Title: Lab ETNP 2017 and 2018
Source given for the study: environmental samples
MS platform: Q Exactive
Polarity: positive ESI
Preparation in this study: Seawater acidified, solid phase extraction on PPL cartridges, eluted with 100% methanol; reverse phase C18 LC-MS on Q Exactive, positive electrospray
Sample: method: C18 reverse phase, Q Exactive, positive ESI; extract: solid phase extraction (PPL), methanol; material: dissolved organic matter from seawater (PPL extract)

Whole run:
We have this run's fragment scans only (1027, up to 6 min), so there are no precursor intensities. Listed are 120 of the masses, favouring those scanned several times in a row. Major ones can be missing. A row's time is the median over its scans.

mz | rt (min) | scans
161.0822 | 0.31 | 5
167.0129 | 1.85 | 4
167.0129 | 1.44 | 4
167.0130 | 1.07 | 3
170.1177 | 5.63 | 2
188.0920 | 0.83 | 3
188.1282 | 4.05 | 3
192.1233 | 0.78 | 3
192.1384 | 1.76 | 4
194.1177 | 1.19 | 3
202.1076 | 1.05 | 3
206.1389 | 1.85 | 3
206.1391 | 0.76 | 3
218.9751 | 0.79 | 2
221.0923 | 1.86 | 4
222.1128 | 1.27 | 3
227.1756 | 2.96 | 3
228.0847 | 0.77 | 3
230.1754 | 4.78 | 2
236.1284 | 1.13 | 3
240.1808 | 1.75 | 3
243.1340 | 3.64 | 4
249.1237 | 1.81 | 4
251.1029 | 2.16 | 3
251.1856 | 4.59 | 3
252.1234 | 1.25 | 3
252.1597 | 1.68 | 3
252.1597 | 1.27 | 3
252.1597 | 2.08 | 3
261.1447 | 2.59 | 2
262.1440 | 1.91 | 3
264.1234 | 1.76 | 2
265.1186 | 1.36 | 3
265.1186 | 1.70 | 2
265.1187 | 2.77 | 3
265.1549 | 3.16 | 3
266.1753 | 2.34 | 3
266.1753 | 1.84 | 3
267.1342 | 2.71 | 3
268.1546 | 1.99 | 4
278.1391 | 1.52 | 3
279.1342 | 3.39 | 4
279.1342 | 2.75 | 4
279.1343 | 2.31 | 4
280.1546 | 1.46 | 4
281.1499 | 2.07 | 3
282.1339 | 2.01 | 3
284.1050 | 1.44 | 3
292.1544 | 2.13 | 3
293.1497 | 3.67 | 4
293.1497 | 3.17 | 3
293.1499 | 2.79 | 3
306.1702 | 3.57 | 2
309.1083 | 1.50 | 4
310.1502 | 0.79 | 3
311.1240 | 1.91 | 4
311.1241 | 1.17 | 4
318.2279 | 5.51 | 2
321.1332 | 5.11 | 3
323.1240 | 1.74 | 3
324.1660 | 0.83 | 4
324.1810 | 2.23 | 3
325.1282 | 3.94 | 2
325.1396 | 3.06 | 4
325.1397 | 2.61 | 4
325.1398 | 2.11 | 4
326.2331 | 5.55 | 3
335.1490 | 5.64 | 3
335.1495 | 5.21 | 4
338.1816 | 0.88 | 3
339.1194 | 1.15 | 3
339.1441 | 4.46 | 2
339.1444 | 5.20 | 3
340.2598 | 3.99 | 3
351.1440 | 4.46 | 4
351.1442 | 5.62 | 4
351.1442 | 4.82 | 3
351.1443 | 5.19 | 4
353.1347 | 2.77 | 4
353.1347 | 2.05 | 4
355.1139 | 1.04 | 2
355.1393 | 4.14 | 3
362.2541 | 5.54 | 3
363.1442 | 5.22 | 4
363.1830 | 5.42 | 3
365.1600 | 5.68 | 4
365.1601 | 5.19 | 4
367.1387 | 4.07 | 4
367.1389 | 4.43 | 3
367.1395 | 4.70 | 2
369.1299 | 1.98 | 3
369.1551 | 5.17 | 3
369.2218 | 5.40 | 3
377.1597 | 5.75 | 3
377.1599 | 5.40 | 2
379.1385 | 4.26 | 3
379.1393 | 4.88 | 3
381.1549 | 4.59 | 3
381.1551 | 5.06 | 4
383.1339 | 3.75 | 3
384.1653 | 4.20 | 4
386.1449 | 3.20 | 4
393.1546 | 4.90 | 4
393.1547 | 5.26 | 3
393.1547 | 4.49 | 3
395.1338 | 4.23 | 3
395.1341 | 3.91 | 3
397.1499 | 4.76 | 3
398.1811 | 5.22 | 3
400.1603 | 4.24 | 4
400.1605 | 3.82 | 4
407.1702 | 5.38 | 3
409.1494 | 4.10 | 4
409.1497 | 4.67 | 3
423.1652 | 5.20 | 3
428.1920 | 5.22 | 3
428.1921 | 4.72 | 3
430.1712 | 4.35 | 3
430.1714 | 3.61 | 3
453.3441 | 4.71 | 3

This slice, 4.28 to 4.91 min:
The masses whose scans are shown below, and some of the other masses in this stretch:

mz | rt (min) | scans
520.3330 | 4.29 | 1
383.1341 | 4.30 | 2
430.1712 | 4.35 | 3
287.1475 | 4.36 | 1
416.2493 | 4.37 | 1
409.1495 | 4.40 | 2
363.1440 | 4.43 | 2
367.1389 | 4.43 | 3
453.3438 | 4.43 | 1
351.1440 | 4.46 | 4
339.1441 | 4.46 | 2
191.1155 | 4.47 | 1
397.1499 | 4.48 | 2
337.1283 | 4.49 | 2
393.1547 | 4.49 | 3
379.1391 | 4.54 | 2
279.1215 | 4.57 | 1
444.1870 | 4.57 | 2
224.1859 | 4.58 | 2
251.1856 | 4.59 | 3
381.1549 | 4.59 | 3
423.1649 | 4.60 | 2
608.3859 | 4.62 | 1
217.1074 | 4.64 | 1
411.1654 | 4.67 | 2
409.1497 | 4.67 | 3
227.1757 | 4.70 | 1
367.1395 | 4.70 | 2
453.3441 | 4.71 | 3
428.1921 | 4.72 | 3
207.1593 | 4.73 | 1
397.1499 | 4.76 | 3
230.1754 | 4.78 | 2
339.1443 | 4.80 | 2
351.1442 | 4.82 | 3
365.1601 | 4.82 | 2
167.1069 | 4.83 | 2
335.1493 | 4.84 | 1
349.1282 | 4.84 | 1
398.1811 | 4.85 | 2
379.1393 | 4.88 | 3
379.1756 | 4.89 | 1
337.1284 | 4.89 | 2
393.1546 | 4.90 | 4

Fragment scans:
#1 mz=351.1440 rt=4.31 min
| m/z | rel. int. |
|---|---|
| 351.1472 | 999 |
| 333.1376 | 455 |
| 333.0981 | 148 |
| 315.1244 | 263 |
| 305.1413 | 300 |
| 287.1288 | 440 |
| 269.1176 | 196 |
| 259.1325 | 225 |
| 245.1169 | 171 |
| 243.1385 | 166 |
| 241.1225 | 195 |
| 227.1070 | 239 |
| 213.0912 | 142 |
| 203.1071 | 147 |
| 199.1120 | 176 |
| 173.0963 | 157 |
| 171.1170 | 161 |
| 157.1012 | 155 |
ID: Neutral losses: CH2O2 + H2O to 287.1288. Small ions: 171.1170 C13H15+, 157.1012 C12H13+.

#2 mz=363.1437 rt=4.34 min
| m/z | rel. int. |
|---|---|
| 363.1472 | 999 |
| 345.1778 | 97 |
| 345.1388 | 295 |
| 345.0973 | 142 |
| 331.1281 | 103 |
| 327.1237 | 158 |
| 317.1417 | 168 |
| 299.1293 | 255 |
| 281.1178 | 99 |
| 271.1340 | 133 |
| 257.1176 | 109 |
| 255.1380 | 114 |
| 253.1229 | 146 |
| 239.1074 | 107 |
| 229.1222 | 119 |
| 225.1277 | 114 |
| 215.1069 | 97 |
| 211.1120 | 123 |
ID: Neutral losses: 2 H2O to 327.1237.

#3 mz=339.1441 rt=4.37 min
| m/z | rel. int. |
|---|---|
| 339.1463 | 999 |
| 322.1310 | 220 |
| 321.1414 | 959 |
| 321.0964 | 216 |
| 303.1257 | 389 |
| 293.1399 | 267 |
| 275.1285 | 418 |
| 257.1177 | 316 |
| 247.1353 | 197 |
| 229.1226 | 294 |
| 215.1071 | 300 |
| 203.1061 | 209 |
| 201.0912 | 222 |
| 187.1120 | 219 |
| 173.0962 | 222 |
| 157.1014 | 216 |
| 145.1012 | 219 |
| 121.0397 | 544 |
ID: C17H23O7+; most likely C17H22O7 as [M+H]+. No structure assigned. Confidence 0.85.
Fragment ions:
m/z 145.1012 C11H13+ loss of C6H10O7
m/z 157.1014 C12H13+ loss of C5H10O7
m/z 173.0962 C12H13O+ loss of C5H10O6
m/z 187.1120 C13H15O+ loss of C4H8O6
m/z 201.0912 C13H13O2+ loss of C4H10O5
m/z 203.1061 C13H15O2+ loss of C4H8O5
m/z 215.1071 C14H15O2+ loss of C3H8O5
m/z 229.1226 C15H17O2+ loss of C2H6O5
m/z 257.1177 C16H17O3+
m/z 275.1285 C16H19O4+ loss of CH2O2 + H2O
m/z 339.1463 precursor

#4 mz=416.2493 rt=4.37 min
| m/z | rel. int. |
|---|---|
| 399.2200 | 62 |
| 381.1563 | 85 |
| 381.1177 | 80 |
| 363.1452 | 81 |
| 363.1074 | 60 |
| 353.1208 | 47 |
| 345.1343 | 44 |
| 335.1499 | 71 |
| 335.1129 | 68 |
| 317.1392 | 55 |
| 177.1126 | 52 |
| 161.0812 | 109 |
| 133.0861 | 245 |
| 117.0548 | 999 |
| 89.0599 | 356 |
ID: Tentatively COC(=O)COCCOCCOCCOCCOCCOCCOCCO or a related isomer (C17H34O10, [M+NH4]+). Confidence 0.52. Likely class: Carboxylic acids and derivatives.
Fragment ions:
m/z 89.0599 C4H9O2+
m/z 117.0548 C5H9O3+
m/z 133.0861 C6H13O3+
m/z 161.0812 C7H13O4+
m/z 177.1126 C8H17O4+
Candidates for C17H34O10 [M+NH4]+, with the chance of each:
COC(=O)COCCOCCOCCOCCOCCOCCOCCO: 0.38
not listed: 0.62

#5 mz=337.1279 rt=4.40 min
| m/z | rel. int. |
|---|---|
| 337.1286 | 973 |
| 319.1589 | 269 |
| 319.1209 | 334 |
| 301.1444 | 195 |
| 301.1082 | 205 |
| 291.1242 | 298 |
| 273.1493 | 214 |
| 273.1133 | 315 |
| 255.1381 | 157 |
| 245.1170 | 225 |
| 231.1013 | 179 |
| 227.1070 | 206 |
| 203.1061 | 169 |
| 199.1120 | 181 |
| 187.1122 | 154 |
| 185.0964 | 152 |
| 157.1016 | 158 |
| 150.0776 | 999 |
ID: Small ions: 157.1016 C12H13+, 150.0776 C6H8N5+.

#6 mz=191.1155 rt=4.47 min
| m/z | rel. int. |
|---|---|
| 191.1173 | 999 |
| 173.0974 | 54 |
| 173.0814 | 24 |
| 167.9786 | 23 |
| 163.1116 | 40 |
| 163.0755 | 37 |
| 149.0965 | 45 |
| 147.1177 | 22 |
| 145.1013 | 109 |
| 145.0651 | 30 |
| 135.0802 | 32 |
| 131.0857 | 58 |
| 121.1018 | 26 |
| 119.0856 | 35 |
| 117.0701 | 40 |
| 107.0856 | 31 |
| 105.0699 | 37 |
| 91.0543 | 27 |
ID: Small ions: 107.0856 C8H11+.

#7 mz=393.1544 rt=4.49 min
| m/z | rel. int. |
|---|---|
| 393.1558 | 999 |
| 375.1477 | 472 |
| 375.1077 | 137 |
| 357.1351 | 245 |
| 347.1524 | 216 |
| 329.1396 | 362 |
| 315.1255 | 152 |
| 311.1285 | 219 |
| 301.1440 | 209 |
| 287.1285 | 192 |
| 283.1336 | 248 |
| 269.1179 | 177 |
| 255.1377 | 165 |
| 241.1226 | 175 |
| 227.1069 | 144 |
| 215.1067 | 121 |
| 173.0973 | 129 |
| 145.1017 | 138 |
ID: C20H25O8+; most likely C20H24O8 as [M+H]+. No structure assigned. Confidence 0.88.
Fragment ions:
m/z 145.1017 C11H13+
m/z 173.0973 C12H13O+
m/z 215.1067 C14H15O2+ loss of C6H10O6
m/z 227.1069 C15H15O2+ loss of C5H10O6
m/z 241.1226 C16H17O2+ loss of C4H8O6
m/z 255.1377 C17H19O2+ loss of C3H6O6
m/z 269.1179 C17H17O3+ loss of C3H8O5
m/z 283.1336 C18H19O3+ loss of C2H6O5
m/z 287.1285 C17H19O4+ loss of C3H6O4
m/z 301.1440 C18H21O4+ loss of C2H4O4
m/z 311.1285 C19H19O4+
m/z 329.1396 C19H21O5+ loss of CH2O2 + H2O
m/z 393.1558 precursor

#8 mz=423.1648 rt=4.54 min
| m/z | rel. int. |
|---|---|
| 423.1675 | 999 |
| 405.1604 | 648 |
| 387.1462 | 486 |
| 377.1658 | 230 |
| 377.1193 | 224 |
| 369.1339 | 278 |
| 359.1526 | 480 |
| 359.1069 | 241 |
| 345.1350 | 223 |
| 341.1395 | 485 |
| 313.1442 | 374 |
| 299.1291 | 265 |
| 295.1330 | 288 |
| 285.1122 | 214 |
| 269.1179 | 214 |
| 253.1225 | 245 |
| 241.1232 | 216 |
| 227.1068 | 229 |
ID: C21H27O9+; most likely C21H26O9 as [M+H]+. No structure assigned. Confidence 0.89. Likely class: Prenol lipids.
Fragment ions:
m/z 227.1068 C15H15O2+ loss of C6H12O7
m/z 241.1232 C16H17O2+ loss of C5H10O7
m/z 253.1225 C17H17O2+ loss of C4H10O7
m/z 269.1179 C17H17O3+ loss of C4H10O6
m/z 285.1122 C17H17O4+ loss of C4H10O5
m/z 295.1330 C19H19O3+
m/z 299.1291 C18H19O4+ loss of C3H8O5
m/z 313.1442 C19H21O4+ loss of C2H6O5
m/z 341.1395 C20H21O5+
m/z 369.1339 C21H21O6+ loss of 3 H2O
m/z 423.1675 precursor

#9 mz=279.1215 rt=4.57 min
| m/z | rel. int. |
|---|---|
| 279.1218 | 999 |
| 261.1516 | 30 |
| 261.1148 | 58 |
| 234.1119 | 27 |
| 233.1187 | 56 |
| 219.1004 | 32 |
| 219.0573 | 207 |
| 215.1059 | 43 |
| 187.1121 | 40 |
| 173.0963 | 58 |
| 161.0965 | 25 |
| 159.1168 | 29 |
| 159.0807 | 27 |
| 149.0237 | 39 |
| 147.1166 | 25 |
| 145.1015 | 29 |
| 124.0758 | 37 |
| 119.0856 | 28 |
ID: Neutral losses: C2H4O2 to 219.1004, CH2O2 + H2O to 215.1059. Small ions: 159.1168 C12H15+, 147.1166 C11H15+, 145.1015 C11H13+, 124.0758 C7H10NO+, 119.0856 C9H11+.

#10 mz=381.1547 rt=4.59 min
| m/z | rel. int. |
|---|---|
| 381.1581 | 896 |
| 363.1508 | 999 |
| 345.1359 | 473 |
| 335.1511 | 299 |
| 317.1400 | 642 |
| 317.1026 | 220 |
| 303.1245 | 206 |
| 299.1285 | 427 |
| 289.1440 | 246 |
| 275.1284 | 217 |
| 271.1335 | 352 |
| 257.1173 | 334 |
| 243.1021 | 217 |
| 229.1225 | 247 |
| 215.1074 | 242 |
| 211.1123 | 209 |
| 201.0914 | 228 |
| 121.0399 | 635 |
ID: Neutral losses: CH2O2 + H2O to 317.1400, C6H12O6 to 201.0914.

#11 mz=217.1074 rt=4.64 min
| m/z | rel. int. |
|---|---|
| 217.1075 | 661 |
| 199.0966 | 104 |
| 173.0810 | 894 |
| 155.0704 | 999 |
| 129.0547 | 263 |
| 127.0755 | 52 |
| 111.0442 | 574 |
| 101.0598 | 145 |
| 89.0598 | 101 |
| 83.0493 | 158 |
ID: Tentatively Lactone G (AA-DEG), O=C1CCCCC(=O)OCCOCCO1 (C10H16O5, [M+H]+). Confidence 0.63.
Fragment ions:
m/z 83.0493 C5H7O+ loss of C5H10O4
m/z 89.0598 C4H9O2+ loss of C6H8O3
m/z 101.0598 C5H9O2+ loss of C5H8O3
m/z 111.0442 C6H7O2+ loss of C4H10O3
m/z 127.0755 C7H11O2+ loss of C3H6O3
m/z 129.0547 C6H9O3+ loss of C4H8O2
m/z 155.0704 C8H11O3+ loss of C2H6O2
m/z 173.0810 C8H13O4+ loss of C2H4O
m/z 199.0966 C10H15O4+ loss of H2O
m/z 217.1075 precursor
Candidates for C10H16O5 [M+H]+, with the chance of each:
Lactone G (AA-DEG), O=C1CCCCC(=O)OCCOCCO1: 0.63
not listed: 0.37

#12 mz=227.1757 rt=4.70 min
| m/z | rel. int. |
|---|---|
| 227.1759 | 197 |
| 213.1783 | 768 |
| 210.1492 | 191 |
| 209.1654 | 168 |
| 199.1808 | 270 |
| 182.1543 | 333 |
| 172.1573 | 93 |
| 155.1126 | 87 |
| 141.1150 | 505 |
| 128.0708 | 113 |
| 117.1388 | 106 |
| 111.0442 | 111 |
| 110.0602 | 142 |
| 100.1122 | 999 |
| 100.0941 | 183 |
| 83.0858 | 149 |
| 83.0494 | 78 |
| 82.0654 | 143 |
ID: Tentatively 1,8-diazacyclotetradecane-2,7-dione, O=C1CCCCC(=O)NCCCCCCN1 (C12H22N2O2, [M+H]+). Confidence 0.56.
Fragment ions:
m/z 82.0654 C5H8N+ loss of C7H15NO2
m/z 83.0494 C5H7O+ loss of C7H16N2O
m/z 83.0858 C6H11+ loss of C6H12N2O2
m/z 100.1122 C6H14N+ loss of C6H9NO2
m/z 110.0602 C6H8NO+ loss of C6H15NO
m/z 111.0442 C6H7O2+ loss of C6H16N2
m/z 117.1388 C6H17N2+ loss of C6H6O2
m/z 128.0708 C6H10NO2+ loss of C6H13N
m/z 182.1543 C11H20NO+ loss of CH3NO
m/z 199.1808 C11H23N2O+ loss of CO
m/z 209.1654 C12H21N2O+ loss of H2O
m/z 210.1492 C12H20NO2+ loss of NH3
m/z 227.1759 precursor
Candidates for C12H22N2O2 [M+H]+, with the chance of each:
1,8-diazacyclotetradecane-2,7-dione, O=C1CCCCC(=O)NCCCCCCN1: 0.56
not listed: 0.44

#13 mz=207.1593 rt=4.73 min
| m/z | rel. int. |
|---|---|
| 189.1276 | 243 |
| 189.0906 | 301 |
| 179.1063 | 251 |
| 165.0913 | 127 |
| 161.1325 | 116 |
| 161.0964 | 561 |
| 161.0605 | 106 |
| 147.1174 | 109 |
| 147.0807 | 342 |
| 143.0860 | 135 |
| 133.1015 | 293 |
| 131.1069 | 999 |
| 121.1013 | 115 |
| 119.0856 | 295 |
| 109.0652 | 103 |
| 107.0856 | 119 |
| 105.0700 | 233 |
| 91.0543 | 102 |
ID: C10H23O4+; most likely C10H22O4 as [M+H]+. No structure assigned.

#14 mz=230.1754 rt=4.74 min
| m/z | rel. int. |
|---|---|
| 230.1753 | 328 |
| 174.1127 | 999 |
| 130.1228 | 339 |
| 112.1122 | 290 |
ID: Likely Icaridin, CCC(C)OC(=O)N1CCCCC1CCO (C12H23NO3, [M+H]+). Confidence 0.81. Likely class: Piperidines.
Fragment ions:
m/z 112.1122 C7H14N+ loss of C5H10O3
m/z 130.1228 C7H16NO+ loss of C5H8O2
m/z 174.1127 C8H16NO3+ loss of C4H8
m/z 230.1753 precursor
Candidates for C12H23NO3 [M+H]+, with the chance of each:
Icaridin, CCC(C)OC(=O)N1CCCCC1CCO: 0.81
not listed: 0.19

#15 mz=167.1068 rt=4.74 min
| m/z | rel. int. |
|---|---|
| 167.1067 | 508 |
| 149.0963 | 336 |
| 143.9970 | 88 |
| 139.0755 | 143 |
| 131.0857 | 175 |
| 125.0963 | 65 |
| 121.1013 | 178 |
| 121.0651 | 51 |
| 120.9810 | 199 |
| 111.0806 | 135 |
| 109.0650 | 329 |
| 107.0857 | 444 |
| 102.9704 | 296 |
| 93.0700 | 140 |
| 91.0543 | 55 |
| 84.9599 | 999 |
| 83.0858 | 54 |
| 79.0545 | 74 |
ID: Ion formula C10H15O2+; adduct and structure open. Confidence 1.00.
Fragment ions:
m/z 79.0545 C6H7+ loss of C4H8O2
m/z 83.0858 C6H11+ loss of C4H4O2
m/z 91.0543 C7H7+ loss of C3H8O2
m/z 93.0700 C7H9+ loss of C3H6O2
m/z 107.0857 C8H11+ loss of C2H4O2
m/z 109.0650 C7H9O+ loss of C3H6O
m/z 111.0806 C7H11O+ loss of C3H4O
m/z 121.0651 C8H9O+ loss of C2H6O
m/z 121.1013 C9H13+ loss of CH2O2
m/z 125.0963 C8H13O+ loss of C2H2O
m/z 131.0857 C10H11+ loss of 2 H2O
m/z 139.0755 C8H11O2+ loss of C2H4
m/z 149.0963 C10H13O+ loss of H2O
m/z 167.1067 precursor

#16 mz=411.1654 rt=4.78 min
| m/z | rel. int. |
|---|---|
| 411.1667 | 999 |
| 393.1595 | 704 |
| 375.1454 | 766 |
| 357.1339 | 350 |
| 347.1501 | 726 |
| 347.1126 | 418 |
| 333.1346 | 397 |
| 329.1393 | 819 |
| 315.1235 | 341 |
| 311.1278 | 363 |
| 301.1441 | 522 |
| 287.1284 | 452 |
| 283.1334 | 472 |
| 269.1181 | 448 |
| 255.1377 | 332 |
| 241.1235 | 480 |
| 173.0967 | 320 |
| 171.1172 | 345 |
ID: Tentatively Bruceine D, CC1=CC(=O)C(O)C2(C)C1CC1OC(=O)C(O)C3(O)C4(C)OCC13C2C(O)C4O or a related isomer (C20H26O9, [M+H]+). Confidence 0.69.
Fragment ions:
m/z 171.1172 C13H15+
m/z 173.0967 C12H13O+
m/z 241.1235 C16H17O2+ loss of C4H10O7
m/z 255.1377 C17H19O2+ loss of C3H8O7
m/z 269.1181 C17H17O3+
m/z 283.1334 C18H19O3+
m/z 287.1284 C17H19O4+ loss of C3H8O5
m/z 301.1441 C18H21O4+ loss of C2H6O5
m/z 311.1278 C19H19O4+
m/z 315.1235 C18H19O5+
m/z 329.1393 C19H21O5+
m/z 333.1346 C18H21O6+ loss of C2H6O3
m/z 347.1126 C18H19O7+
m/z 347.1501 C19H23O6+ loss of CH2O2 + H2O
m/z 357.1339 C20H21O6+ loss of 3 H2O
m/z 375.1454 C20H23O7+ loss of 2 H2O
m/z 411.1667 precursor

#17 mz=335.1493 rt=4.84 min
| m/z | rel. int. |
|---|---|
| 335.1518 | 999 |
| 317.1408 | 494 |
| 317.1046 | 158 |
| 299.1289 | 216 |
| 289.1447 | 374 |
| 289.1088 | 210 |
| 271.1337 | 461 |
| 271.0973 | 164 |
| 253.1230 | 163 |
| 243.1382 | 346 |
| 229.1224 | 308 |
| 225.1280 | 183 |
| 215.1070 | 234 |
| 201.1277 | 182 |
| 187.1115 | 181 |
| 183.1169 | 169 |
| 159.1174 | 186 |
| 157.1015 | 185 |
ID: Neutral losses: 2 H2O to 299.1289, CH2O2 to 289.1447, CH2O2 + H2O to 271.1337, C6H8O6 to 159.1174. Small ions: 159.1174 C12H15+, 157.1015 C12H13+.

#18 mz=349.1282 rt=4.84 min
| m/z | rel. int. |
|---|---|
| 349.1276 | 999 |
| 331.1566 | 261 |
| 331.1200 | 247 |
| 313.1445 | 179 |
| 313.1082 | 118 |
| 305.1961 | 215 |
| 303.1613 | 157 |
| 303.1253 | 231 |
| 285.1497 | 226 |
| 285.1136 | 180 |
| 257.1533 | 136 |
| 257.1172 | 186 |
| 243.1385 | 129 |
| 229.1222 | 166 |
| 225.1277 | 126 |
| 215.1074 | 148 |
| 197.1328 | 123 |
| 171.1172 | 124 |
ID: C18H21O7+; most likely C18H20O7 as [M+H]+. No structure assigned. Confidence 0.79.
Fragment ions:
m/z 171.1172 C13H15+ loss of C5H6O7
m/z 197.1328 C15H17+ loss of C3H4O7
m/z 215.1074 C14H15O2+ loss of C4H6O5
m/z 225.1277 C16H17O+ loss of C2H4O6
m/z 229.1222 C15H17O2+ loss of C3H4O5
m/z 243.1385 C16H19O2+ loss of C2H2O5
m/z 257.1172 C16H17O3+ loss of C2H4O4
m/z 313.1082 C18H17O5+ loss of 2 H2O
m/z 349.1276 precursor

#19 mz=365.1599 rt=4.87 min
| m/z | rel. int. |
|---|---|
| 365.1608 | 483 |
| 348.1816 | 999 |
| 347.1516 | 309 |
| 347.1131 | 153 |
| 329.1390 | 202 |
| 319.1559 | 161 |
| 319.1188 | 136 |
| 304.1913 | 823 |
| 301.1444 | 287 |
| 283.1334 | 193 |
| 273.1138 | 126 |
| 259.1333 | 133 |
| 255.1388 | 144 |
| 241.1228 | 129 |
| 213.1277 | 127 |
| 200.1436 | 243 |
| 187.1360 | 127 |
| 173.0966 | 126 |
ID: C19H25O7+; most likely C19H24O7 as [M+H]+. No structure assigned.

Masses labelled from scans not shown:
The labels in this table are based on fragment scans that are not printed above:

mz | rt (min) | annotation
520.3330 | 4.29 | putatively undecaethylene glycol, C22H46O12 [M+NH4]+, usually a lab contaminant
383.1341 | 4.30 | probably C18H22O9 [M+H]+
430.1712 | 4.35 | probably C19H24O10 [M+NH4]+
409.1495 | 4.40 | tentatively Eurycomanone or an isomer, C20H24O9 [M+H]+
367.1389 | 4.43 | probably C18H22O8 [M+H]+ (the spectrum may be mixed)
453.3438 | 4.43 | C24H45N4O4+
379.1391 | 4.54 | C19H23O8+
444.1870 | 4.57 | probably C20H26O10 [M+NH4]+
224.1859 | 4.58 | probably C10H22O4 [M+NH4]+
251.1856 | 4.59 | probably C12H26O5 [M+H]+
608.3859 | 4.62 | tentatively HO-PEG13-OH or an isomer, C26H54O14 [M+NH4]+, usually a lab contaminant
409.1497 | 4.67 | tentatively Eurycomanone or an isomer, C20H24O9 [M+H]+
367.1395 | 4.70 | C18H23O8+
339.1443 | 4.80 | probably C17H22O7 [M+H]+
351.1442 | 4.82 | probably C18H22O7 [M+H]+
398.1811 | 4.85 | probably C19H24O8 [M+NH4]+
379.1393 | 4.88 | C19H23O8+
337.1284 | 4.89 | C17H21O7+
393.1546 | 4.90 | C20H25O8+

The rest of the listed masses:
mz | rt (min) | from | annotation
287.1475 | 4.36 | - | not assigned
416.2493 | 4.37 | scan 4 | tentatively COC(=O)COCCOCCOCCOCCOCCOCCOCCO or an isomer, C17H34O10 [M+NH4]+, usually a lab contaminant
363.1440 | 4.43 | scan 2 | not assigned
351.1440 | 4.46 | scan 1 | not assigned
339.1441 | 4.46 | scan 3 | probably C17H22O7 [M+H]+
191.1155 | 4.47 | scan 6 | not assigned
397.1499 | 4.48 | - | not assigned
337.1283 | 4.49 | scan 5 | not assigned
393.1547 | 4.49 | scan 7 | probably C20H24O8 [M+H]+
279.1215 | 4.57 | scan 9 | not assigned
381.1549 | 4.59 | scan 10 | not assigned
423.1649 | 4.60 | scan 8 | probably C21H26O9 [M+H]+
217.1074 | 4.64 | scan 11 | tentatively Lactone G (AA-DEG), C10H16O5 [M+H]+, usually a lab contaminant
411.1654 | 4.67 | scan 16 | tentatively Bruceine D or an isomer, C20H26O9 [M+H]+
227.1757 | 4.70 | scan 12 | tentatively 1,8-diazacyclotetradecane-2,7-dione, C12H22N2O2 [M+H]+, usually a lab contaminant
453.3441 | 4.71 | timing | probably [2M+H]+ of the molecule that gives 227.1757 (tentatively 1,8-diazacyclotetradecane-2,7-dione), usually a lab contaminant
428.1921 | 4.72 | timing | probably [M+NH4]+ of the molecule that gives 411.1654 (tentatively Bruceine D or an isomer)
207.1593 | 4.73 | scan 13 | probably C10H22O4 [M+H]+
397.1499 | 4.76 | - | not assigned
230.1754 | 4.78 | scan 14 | likely Icaridin, C12H23NO3 [M+H]+
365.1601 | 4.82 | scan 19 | probably C19H24O7 [M+H]+
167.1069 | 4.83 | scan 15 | C10H15O2+
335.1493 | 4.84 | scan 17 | not assigned
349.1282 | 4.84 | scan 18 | probably C18H20O7 [M+H]+
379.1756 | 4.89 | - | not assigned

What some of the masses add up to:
- At 4.67 min, 2 masses probably come from one molecule, tentatively Bruceine D or an isomer (C20H26O9): 411.1654 [M+H]+ and 428.1921 [M+NH4]+.
- At 4.70 min, 2 masses probably come from one molecule, tentatively 1,8-diazacyclotetradecane-2,7-dione (C12H22N2O2), usually a lab contaminant: 227.1757 [M+H]+ and 453.3441 [2M+H]+.